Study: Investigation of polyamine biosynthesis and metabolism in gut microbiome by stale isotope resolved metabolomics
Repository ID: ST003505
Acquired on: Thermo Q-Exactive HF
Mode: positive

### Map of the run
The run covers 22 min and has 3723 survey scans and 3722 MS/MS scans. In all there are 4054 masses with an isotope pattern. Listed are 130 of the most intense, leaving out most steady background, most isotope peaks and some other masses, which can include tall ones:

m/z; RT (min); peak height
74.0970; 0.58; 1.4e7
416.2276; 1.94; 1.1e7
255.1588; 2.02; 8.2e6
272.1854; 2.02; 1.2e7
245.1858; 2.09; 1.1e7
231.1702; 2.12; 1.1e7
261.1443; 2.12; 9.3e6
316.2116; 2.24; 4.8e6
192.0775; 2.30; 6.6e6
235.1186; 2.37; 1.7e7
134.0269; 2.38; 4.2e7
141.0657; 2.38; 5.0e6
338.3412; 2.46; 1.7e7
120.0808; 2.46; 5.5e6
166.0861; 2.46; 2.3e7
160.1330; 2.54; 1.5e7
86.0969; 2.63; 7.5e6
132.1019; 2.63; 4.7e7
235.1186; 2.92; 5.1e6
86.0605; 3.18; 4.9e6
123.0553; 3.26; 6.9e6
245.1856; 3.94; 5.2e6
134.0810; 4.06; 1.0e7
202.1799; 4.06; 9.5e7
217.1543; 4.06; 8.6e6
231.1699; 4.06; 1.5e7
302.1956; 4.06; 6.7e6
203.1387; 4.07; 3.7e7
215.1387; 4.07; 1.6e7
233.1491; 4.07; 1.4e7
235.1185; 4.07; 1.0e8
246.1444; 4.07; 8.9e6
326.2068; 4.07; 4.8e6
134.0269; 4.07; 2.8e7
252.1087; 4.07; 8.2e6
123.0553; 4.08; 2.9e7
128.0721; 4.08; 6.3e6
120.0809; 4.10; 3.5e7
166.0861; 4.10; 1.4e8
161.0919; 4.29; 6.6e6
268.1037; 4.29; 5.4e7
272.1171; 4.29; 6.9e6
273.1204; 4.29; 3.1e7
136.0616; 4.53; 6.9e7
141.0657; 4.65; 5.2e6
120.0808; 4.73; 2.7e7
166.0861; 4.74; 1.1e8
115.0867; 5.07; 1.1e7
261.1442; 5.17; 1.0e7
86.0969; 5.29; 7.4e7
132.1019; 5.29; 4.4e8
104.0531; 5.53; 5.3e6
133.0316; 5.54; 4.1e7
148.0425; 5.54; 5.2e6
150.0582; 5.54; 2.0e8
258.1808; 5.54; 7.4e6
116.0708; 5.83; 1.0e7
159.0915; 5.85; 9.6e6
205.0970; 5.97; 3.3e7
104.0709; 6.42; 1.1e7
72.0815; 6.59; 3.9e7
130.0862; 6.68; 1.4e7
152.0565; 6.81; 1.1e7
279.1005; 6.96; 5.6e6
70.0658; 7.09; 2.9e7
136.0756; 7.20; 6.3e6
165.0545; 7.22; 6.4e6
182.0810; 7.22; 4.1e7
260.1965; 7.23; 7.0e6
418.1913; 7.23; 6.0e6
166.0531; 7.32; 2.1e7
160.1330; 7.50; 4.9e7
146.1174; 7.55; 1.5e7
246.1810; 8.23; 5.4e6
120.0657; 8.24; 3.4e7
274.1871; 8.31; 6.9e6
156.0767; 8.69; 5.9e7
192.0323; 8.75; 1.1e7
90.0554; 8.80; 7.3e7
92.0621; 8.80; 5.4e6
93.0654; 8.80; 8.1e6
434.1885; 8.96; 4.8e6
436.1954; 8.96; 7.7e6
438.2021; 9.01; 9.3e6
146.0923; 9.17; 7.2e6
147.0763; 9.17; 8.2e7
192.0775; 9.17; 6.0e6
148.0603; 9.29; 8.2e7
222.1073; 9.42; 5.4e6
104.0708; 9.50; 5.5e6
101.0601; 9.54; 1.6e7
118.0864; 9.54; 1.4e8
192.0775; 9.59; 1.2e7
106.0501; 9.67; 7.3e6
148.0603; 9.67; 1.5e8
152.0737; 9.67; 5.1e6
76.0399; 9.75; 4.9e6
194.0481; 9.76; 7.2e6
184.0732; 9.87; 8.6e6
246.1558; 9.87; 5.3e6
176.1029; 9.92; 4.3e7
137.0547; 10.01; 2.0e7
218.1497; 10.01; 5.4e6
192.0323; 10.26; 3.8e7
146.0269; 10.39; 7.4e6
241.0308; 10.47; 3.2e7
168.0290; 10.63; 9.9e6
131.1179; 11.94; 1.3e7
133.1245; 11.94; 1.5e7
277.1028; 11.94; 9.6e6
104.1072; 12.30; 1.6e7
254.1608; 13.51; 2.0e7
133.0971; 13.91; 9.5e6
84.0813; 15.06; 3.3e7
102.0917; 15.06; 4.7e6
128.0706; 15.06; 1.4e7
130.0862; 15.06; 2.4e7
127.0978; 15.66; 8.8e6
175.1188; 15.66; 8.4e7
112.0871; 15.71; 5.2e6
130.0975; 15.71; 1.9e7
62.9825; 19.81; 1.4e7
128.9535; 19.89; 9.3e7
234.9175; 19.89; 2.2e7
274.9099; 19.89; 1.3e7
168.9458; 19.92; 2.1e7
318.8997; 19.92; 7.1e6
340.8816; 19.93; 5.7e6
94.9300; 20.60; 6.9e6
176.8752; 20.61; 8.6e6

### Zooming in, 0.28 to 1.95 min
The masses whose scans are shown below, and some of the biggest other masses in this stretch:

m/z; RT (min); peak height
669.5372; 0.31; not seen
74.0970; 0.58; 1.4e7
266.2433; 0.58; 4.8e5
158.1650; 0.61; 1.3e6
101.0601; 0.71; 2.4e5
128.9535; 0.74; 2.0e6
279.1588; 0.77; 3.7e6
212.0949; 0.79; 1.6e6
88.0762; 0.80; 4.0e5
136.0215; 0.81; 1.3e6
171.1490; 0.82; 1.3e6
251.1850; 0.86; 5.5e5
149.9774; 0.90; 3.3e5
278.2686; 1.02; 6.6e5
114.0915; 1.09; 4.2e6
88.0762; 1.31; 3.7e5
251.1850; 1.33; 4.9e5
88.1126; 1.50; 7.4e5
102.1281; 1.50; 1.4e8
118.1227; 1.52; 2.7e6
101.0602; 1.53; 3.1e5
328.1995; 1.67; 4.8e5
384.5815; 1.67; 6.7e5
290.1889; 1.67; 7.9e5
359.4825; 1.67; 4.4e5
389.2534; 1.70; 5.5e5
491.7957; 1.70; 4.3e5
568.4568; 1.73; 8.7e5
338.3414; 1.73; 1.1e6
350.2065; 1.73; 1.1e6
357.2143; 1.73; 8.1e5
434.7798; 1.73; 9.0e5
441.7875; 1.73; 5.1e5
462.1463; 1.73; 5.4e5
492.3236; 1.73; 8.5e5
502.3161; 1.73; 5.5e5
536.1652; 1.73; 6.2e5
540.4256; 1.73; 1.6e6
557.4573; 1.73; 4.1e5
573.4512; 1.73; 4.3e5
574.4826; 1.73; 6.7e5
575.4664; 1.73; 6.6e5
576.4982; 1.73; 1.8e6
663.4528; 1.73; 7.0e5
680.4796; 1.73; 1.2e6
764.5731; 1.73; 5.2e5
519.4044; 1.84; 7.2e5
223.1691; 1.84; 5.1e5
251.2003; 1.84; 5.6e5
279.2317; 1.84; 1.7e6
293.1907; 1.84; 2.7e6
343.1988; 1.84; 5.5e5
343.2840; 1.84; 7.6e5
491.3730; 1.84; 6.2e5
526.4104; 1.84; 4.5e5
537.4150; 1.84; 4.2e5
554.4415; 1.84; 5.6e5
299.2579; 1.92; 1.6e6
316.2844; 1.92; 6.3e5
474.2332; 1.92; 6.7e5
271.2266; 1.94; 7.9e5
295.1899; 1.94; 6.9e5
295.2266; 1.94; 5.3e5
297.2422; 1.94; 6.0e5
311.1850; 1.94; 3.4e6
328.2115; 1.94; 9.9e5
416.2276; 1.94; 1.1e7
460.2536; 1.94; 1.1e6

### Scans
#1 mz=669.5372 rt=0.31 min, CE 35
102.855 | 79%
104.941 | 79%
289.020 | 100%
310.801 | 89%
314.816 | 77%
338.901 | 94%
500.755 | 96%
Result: Reads as inorganic or metal-containing ion. Estimated probability 0.65.

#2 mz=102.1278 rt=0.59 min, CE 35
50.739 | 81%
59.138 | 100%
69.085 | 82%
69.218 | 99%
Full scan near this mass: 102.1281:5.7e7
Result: The ion is C6H16N+. A better scan would help confirm this. Some main peaks are unassigned, so the spectrum may be mixed.

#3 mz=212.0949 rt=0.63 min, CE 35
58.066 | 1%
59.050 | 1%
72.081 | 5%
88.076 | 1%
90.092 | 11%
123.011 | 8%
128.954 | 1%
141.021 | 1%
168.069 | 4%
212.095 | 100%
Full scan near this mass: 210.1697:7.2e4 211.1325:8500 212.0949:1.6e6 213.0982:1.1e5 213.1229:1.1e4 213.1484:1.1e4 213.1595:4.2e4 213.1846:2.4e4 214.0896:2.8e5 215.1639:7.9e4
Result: The ion is C7H18NO4S+. Estimated probability 1.00. Likely class: Organic sulfonic acids and derivatives.
Peaks: 212.095 C7H18NO4S+ (precursor) | 168.069 C5H14NO3S+ loss of C2H4O | 141.021 C3H9O4S+ loss of C4H9N | 123.011 C3H7O3S+ loss of C4H11NO | 90.092 C4H12NO+ | 88.076 C4H10NO+ | 72.081 C4H10N+ | 59.050 C3H7O+ | 58.066 C3H8N+

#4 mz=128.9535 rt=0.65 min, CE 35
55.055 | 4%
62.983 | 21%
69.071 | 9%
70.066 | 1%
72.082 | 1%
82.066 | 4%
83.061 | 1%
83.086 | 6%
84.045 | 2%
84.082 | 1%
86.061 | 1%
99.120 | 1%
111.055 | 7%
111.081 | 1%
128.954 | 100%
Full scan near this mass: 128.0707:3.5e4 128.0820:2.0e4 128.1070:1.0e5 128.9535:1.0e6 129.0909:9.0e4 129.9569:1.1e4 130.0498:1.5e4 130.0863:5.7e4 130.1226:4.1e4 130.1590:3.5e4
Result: No annotation.

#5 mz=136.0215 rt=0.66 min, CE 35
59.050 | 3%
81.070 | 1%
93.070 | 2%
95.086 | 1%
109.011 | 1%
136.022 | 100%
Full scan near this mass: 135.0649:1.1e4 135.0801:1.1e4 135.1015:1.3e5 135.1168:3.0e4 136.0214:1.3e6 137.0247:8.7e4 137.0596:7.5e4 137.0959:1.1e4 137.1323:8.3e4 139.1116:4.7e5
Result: Mass differences fit HCN to 109.011.

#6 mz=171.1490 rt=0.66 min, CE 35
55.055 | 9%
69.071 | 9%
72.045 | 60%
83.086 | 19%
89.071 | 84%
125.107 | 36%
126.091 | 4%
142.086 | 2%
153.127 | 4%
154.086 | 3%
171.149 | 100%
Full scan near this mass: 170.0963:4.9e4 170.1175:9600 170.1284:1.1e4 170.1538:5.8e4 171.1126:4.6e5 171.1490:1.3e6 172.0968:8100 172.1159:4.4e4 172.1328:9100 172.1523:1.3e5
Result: C9H19N2O+; most likely C9H18N2O as [M+H]+. No structure assigned. Estimated probability 0.87.
Peaks: 171.149 C9H19N2O+ (precursor) | 126.091 C7H12NO+ loss of C2H7N | 125.107 C7H13N2+ loss of C2H6O | 89.071 C3H9N2O+ loss of C6H10 | 83.086 C6H11+ loss of C3H8N2O | 72.045 C3H6NO+ loss of C6H13N | 69.071 C5H9+ | 55.055 C4H7+
Candidates for C9H18N2O [M+H]+, with the chance of each: 3-Cyclohexyl-1,1-dimethylurea, CN(C)C(=O)NC1CCCCC1: 27% | none of these: 73%

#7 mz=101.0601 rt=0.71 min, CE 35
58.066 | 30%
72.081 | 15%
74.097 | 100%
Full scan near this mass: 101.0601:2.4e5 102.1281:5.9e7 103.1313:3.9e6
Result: Unknown.

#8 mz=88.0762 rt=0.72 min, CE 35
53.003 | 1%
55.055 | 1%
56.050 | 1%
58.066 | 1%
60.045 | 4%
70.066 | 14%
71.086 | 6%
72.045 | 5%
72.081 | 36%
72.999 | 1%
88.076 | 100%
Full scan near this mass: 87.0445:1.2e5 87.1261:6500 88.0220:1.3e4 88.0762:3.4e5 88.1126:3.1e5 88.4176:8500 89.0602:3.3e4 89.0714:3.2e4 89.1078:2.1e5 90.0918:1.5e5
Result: Mass differences fit H2O to 70.066, C2H4 to 60.045. By mass alone: 70.066 C4H8N+. Possible markers: 70.066 (proline immonium).

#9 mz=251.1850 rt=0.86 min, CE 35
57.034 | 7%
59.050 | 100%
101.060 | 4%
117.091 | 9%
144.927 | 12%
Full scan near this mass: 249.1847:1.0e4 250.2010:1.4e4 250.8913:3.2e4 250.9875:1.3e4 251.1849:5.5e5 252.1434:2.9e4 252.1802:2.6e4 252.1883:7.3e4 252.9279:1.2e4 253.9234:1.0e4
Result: [M+H]+ of C12H26O5; a weak lead is Tetrapropylene glycol, CC(O)COC(C)COC(C)COC(C)CO or something close to it. Estimated probability 0.51. Likely class: Organooxygen compounds.
Peaks: 117.091 C6H13O2+ | 59.050 C3H7O+ | 57.034 C3H5O+
Candidates for C12H26O5 [M+H]+, with the chance of each: Tetrapropylene glycol, CC(O)COC(C)COC(C)COC(C)CO: 32% | CC(O)COCC(C)OC(C)COCC(C)O: 7% | 1-[2-[2-(2-hydroxypropoxy)propoxy]propoxy]propan-2-ol, CC(O)COCC(C)OCC(C)OCC(C)O: 6% | 3-[3-[3-(3-hydroxypropoxy)propoxy]propoxy]propan-1-ol, OCCCOCCCOCCCOCCCO: 4% | none of these: 51%

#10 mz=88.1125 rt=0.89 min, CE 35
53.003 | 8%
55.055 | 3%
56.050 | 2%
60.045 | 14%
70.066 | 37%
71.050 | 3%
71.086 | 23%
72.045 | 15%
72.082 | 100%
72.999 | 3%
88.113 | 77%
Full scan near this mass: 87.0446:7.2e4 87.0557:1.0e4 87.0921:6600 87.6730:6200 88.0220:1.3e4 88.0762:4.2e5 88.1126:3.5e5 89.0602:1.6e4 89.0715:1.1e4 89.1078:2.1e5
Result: C5H14N+; most likely C5H13N as [M+H]+. No structure assigned. Estimated probability 0.84. Likely class: Organonitrogen compounds. The spectrum may be mixed.
Peaks: 88.113 C5H14N+ (precursor) | 72.082 C4H10N+ loss of CH4 | 71.086 C5H11+ loss of NH3
Candidates for C5H13N [M+H]+, with the chance of each: Isoamylamine, CC(C)CCN: 20% | 2-Amino-3-methylbutane, CC(C)C(C)N: 5% | none of these: 75%

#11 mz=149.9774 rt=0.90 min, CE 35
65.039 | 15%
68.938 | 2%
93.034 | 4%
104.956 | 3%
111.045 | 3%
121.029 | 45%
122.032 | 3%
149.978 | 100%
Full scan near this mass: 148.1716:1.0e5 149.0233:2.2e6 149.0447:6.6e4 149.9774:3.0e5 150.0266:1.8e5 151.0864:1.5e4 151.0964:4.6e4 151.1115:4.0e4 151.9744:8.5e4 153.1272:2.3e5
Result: Unknown.

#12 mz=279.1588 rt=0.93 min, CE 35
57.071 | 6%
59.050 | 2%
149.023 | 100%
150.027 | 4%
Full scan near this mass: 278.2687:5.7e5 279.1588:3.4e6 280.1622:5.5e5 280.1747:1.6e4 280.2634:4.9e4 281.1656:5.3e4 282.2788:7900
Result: [M+H]+ of C16H22O4; a weak lead is Dibutyl phthalate, CCCCOC(=O)c1ccccc1C(=O)OCCCC or something close to it. Estimated probability 0.55. Likely class: Benzene and substituted derivatives.
Peaks: 149.023 C8H5O3+ | 57.071 C4H9+

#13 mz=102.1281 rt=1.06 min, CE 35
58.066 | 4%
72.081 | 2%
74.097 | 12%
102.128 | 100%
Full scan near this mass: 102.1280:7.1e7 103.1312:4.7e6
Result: [M+H]+ of C6H15N, probably Triethylamine, CCN(CC)CC. Estimated probability 0.77. Likely class: Organonitrogen compounds.
Peaks: 102.128 C6H16N+ (precursor) | 74.097 C4H12N+ loss of C2H4 | 72.081 C4H10N+ loss of C2H6 | 58.066 C3H8N+ loss of C3H8
Candidates for C6H15N [M+H]+, with the chance of each: Triethylamine, CCN(CC)CC: 77% | none of these: 23%

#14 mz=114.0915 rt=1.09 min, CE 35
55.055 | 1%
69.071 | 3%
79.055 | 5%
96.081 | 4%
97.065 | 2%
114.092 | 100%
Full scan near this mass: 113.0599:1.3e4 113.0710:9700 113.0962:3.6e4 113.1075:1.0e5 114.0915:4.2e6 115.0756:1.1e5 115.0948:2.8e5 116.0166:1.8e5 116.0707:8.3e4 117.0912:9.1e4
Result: Likely Caprolactam, OC1=NCCCCC1 or a close isomer (C6H11NO, [M+H]+). Estimated probability 0.74.
Peaks: 114.092 C6H12NO+ (precursor) | 97.065 C6H9O+ loss of NH3 | 96.081 C6H10N+ loss of H2O | 79.055 C6H7+ loss of H2O + NH3 | 69.071 C5H9+ loss of CH3NO | 55.055 C4H7+ loss of C2H5NO
Candidates for C6H11NO [M+H]+, with the chance of each: Caprolactam, OC1=NCCCCC1: 18% | Cyclohexanone oxime, ON=C1CCCCC1: 7% | none of these: 75%

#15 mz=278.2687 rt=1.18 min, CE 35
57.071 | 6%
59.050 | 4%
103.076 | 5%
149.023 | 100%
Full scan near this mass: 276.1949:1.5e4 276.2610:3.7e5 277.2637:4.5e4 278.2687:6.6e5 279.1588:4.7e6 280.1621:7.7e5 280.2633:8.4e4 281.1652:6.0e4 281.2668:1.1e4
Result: The ion is C15H36NO3+. This ion alone may not settle the call.

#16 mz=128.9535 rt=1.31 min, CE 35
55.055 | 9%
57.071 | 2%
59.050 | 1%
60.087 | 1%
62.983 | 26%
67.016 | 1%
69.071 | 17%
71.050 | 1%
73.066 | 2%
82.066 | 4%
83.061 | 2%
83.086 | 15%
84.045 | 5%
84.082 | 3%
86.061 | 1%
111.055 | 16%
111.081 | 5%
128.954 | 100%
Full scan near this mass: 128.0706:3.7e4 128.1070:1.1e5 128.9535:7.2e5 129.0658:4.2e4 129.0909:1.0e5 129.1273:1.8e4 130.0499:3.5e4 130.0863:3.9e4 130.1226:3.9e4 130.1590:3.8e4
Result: Unassigned.

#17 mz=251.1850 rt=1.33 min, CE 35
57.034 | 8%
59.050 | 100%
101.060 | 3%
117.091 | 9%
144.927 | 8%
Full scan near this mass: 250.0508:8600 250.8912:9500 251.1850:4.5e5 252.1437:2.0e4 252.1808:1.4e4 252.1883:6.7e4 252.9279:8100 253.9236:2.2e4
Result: [M+H]+ of C12H26O5; a weak lead is Tetrapropylene glycol, CC(O)COC(C)COC(C)COC(C)CO or something close to it. Estimated probability 0.51. Likely class: Organooxygen compounds.
Peaks: 117.091 C6H13O2+ | 59.050 C3H7O+ | 57.034 C3H5O+
Candidates for C12H26O5 [M+H]+, with the chance of each: Tetrapropylene glycol, CC(O)COC(C)COC(C)COC(C)CO: 32% | CC(O)COCC(C)OC(C)COCC(C)O: 7% | 1-[2-[2-(2-hydroxypropoxy)propoxy]propoxy]propan-2-ol, CC(O)COCC(C)OCC(C)OCC(C)O: 6% | 3-[3-[3-(3-hydroxypropoxy)propoxy]propoxy]propan-1-ol, OCCCOCCCOCCCOCCCO: 4% | none of these: 51%

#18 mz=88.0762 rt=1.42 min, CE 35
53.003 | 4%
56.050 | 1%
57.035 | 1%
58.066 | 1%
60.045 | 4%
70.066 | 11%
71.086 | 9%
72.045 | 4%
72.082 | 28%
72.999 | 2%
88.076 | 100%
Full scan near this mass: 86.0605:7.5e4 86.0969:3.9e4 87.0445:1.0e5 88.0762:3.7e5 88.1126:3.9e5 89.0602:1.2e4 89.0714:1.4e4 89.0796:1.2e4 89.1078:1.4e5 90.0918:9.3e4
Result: Mass differences fit H2O to 70.066. The spectrum may be mixed.

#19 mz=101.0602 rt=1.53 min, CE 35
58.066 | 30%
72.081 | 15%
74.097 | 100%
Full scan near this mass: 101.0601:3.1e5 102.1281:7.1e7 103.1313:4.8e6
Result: No annotation.

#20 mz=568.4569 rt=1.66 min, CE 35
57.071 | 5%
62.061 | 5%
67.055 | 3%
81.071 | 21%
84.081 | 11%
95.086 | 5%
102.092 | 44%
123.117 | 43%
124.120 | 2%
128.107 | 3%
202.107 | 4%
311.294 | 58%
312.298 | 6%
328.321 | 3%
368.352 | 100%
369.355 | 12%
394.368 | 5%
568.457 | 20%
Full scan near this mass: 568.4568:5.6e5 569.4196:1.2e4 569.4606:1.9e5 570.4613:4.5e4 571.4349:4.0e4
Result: C33H62NO6+; most likely C33H61NO6 as [M+H]+. No structure assigned.

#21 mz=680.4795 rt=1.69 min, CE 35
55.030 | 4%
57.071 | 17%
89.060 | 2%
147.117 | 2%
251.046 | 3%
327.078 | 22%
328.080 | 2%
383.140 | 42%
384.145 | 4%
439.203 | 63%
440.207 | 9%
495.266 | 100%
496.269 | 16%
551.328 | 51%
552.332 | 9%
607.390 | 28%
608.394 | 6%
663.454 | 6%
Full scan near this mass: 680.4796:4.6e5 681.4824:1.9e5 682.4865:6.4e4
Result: The ion is C42H67NO4P+.

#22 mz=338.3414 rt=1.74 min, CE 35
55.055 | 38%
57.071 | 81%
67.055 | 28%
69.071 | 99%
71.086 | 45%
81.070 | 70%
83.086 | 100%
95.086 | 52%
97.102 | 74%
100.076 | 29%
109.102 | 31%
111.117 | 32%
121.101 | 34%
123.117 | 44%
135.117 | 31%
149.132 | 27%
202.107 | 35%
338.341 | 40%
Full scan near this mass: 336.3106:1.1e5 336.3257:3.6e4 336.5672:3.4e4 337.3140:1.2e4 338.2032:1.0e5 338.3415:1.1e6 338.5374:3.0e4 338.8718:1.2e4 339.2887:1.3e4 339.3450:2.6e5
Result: C22H44NO+; most likely C22H43NO as [M+H]+. No structure assigned. Estimated probability 0.92. Likely class: Fatty Acyls.
Peaks: 338.341 C22H44NO+ (precursor) | 149.132 C11H17+ | 135.117 C10H15+ | 123.117 C9H15+ | 121.101 C9H13+ | 111.117 C8H15+ | 109.102 C8H13+ | 100.076 C5H10NO+ | 97.102 C7H13+ | 95.086 C7H11+ | 83.086 C6H11+ | 81.070 C6H9+ | 71.086 C5H11+ | 69.071 C5H9+ | 67.055 C5H7+ | 57.071 C4H9+ | 55.055 C4H7+

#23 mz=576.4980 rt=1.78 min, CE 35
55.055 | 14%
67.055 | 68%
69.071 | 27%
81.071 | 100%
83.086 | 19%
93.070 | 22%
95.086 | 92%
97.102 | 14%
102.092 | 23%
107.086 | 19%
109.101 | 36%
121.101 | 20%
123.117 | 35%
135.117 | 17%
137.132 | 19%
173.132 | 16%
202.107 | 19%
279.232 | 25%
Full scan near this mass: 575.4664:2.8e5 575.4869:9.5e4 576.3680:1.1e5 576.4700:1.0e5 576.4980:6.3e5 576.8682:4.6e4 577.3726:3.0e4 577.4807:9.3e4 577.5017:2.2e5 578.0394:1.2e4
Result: Ion formula probably C36H66NO4+. Estimated probability 0.81.
Peaks: 202.107 C9H16NO4+ | 173.132 C13H17+ | 137.132 C10H17+ | 135.117 C10H15+ | 123.117 C9H15+ | 121.101 C9H13+ | 109.101 C8H13+ | 107.086 C8H11+ | 97.102 C7H13+ | 95.086 C7H11+ | 93.070 C7H9+ | 83.086 C6H11+ | 81.071 C6H9+ | 69.071 C5H9+ | 67.055 C5H7+ | 55.055 C4H7+

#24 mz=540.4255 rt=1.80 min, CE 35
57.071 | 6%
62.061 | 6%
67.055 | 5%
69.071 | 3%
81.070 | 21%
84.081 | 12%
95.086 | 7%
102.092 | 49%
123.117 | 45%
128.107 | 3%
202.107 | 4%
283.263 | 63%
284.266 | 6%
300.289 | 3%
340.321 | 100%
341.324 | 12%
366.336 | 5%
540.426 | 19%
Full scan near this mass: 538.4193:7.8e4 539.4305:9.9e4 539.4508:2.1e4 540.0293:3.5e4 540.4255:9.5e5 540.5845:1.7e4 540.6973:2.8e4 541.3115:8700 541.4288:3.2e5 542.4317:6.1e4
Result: C31H58NO6+; most likely C31H57NO6 as [M+H]+. No structure assigned.

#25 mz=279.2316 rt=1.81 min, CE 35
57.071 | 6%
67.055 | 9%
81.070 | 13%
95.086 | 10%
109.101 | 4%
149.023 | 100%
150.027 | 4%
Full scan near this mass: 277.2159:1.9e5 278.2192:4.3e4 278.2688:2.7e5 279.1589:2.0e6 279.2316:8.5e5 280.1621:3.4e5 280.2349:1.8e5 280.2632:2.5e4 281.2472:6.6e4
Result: The ion is C18H31O2+. Some main peaks are unassigned, so the spectrum may be mixed. The spectrum may be mixed.

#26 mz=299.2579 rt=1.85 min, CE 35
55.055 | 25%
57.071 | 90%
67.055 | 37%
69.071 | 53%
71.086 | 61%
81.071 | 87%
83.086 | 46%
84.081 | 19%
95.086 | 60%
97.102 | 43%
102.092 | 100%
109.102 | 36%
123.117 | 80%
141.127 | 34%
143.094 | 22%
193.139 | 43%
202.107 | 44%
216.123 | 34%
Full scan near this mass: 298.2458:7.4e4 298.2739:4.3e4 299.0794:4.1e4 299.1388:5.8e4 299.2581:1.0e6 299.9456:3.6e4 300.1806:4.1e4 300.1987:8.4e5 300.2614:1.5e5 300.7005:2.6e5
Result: By mass alone: 141.127 C9H17O+, 123.117 C9H15+, 109.102 C8H13+, 97.102 C7H13+, 95.086 C7H11+, 84.081 C5H10N+, 83.086 C6H11+, 81.071 C6H9+. Possible markers: 84.081 (lysine or pipecolate immonium).

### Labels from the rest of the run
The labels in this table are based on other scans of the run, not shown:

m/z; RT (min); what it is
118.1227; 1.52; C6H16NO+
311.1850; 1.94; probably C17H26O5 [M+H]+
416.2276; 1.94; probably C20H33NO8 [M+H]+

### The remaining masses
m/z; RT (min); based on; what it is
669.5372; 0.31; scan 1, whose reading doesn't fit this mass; not assigned
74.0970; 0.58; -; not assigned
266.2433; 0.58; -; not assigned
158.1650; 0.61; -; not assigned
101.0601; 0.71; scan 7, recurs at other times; not assigned (perhaps background, or a peak's tail)
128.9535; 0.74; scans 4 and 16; not assigned
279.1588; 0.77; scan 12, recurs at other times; tentatively Dibutyl phthalate or an isomer, C16H22O4 [M+H]+, usually a lab contaminant (perhaps background, or a peak's tail)
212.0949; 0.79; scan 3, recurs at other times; C7H18NO4S+ (perhaps background, or a peak's tail)
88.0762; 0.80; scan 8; not assigned
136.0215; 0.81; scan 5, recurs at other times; not assigned (perhaps background, or a peak's tail)
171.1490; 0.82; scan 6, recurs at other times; probably C9H18N2O [M+H]+ (perhaps background, or a peak's tail)
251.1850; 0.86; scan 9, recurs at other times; tentatively Tetrapropylene glycol or an isomer, C12H26O5 [M+H]+, usually a lab contaminant (perhaps background, or a peak's tail)
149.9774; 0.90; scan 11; not assigned
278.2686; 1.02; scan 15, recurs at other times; probably C15H36NO3+ (perhaps background, or a peak's tail)
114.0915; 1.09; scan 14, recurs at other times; likely Caprolactam or an isomer, C6H11NO [M+H]+, usually a lab contaminant (perhaps background, or a peak's tail)
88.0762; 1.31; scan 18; not assigned
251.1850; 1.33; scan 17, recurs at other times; tentatively Tetrapropylene glycol or an isomer, C12H26O5 [M+H]+, usually a lab contaminant (perhaps background, or a peak's tail)
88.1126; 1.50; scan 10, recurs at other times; probably C5H13N [M+H]+ (the spectrum may be mixed) (perhaps background, or a peak's tail)
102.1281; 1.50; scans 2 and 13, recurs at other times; likely Triethylamine, C6H15N [M+H]+, usually a lab contaminant (perhaps background, or a peak's tail)
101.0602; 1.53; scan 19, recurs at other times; not assigned (perhaps background, or a peak's tail)
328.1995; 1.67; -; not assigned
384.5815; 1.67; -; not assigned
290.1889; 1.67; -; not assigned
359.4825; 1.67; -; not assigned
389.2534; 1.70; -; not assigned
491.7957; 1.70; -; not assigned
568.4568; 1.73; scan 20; probably C33H61NO6 [M+H]+
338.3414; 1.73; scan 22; probably C22H43NO [M+H]+
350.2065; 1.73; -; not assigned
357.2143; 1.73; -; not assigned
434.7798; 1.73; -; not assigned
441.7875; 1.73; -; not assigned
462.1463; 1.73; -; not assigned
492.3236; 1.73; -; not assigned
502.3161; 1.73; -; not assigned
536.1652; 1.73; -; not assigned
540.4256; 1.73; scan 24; probably C31H57NO6 [M+H]+
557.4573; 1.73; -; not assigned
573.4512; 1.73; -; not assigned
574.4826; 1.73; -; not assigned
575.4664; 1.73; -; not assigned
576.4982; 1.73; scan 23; tentatively C36H66NO4+
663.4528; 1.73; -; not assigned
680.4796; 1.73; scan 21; probably C42H67NO4P+
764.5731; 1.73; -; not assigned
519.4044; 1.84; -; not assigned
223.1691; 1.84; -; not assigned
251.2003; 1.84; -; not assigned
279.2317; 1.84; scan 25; probably C18H31O2+ (the spectrum may be mixed)
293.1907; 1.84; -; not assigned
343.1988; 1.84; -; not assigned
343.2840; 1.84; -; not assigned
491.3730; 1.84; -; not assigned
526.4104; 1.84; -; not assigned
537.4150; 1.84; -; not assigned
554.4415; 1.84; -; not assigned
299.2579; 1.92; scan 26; not assigned
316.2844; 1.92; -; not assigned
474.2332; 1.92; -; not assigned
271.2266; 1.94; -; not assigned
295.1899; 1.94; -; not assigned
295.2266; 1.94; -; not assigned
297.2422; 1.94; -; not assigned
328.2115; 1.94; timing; probably [M+NH4]+ of the molecule that gives 311.1850 (C17H26O5)
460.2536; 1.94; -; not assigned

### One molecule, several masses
- At 1.94 min, 2 masses probably come from one molecule, C17H26O5: 311.1850 [M+H]+ and 328.2115 [M+NH4]+.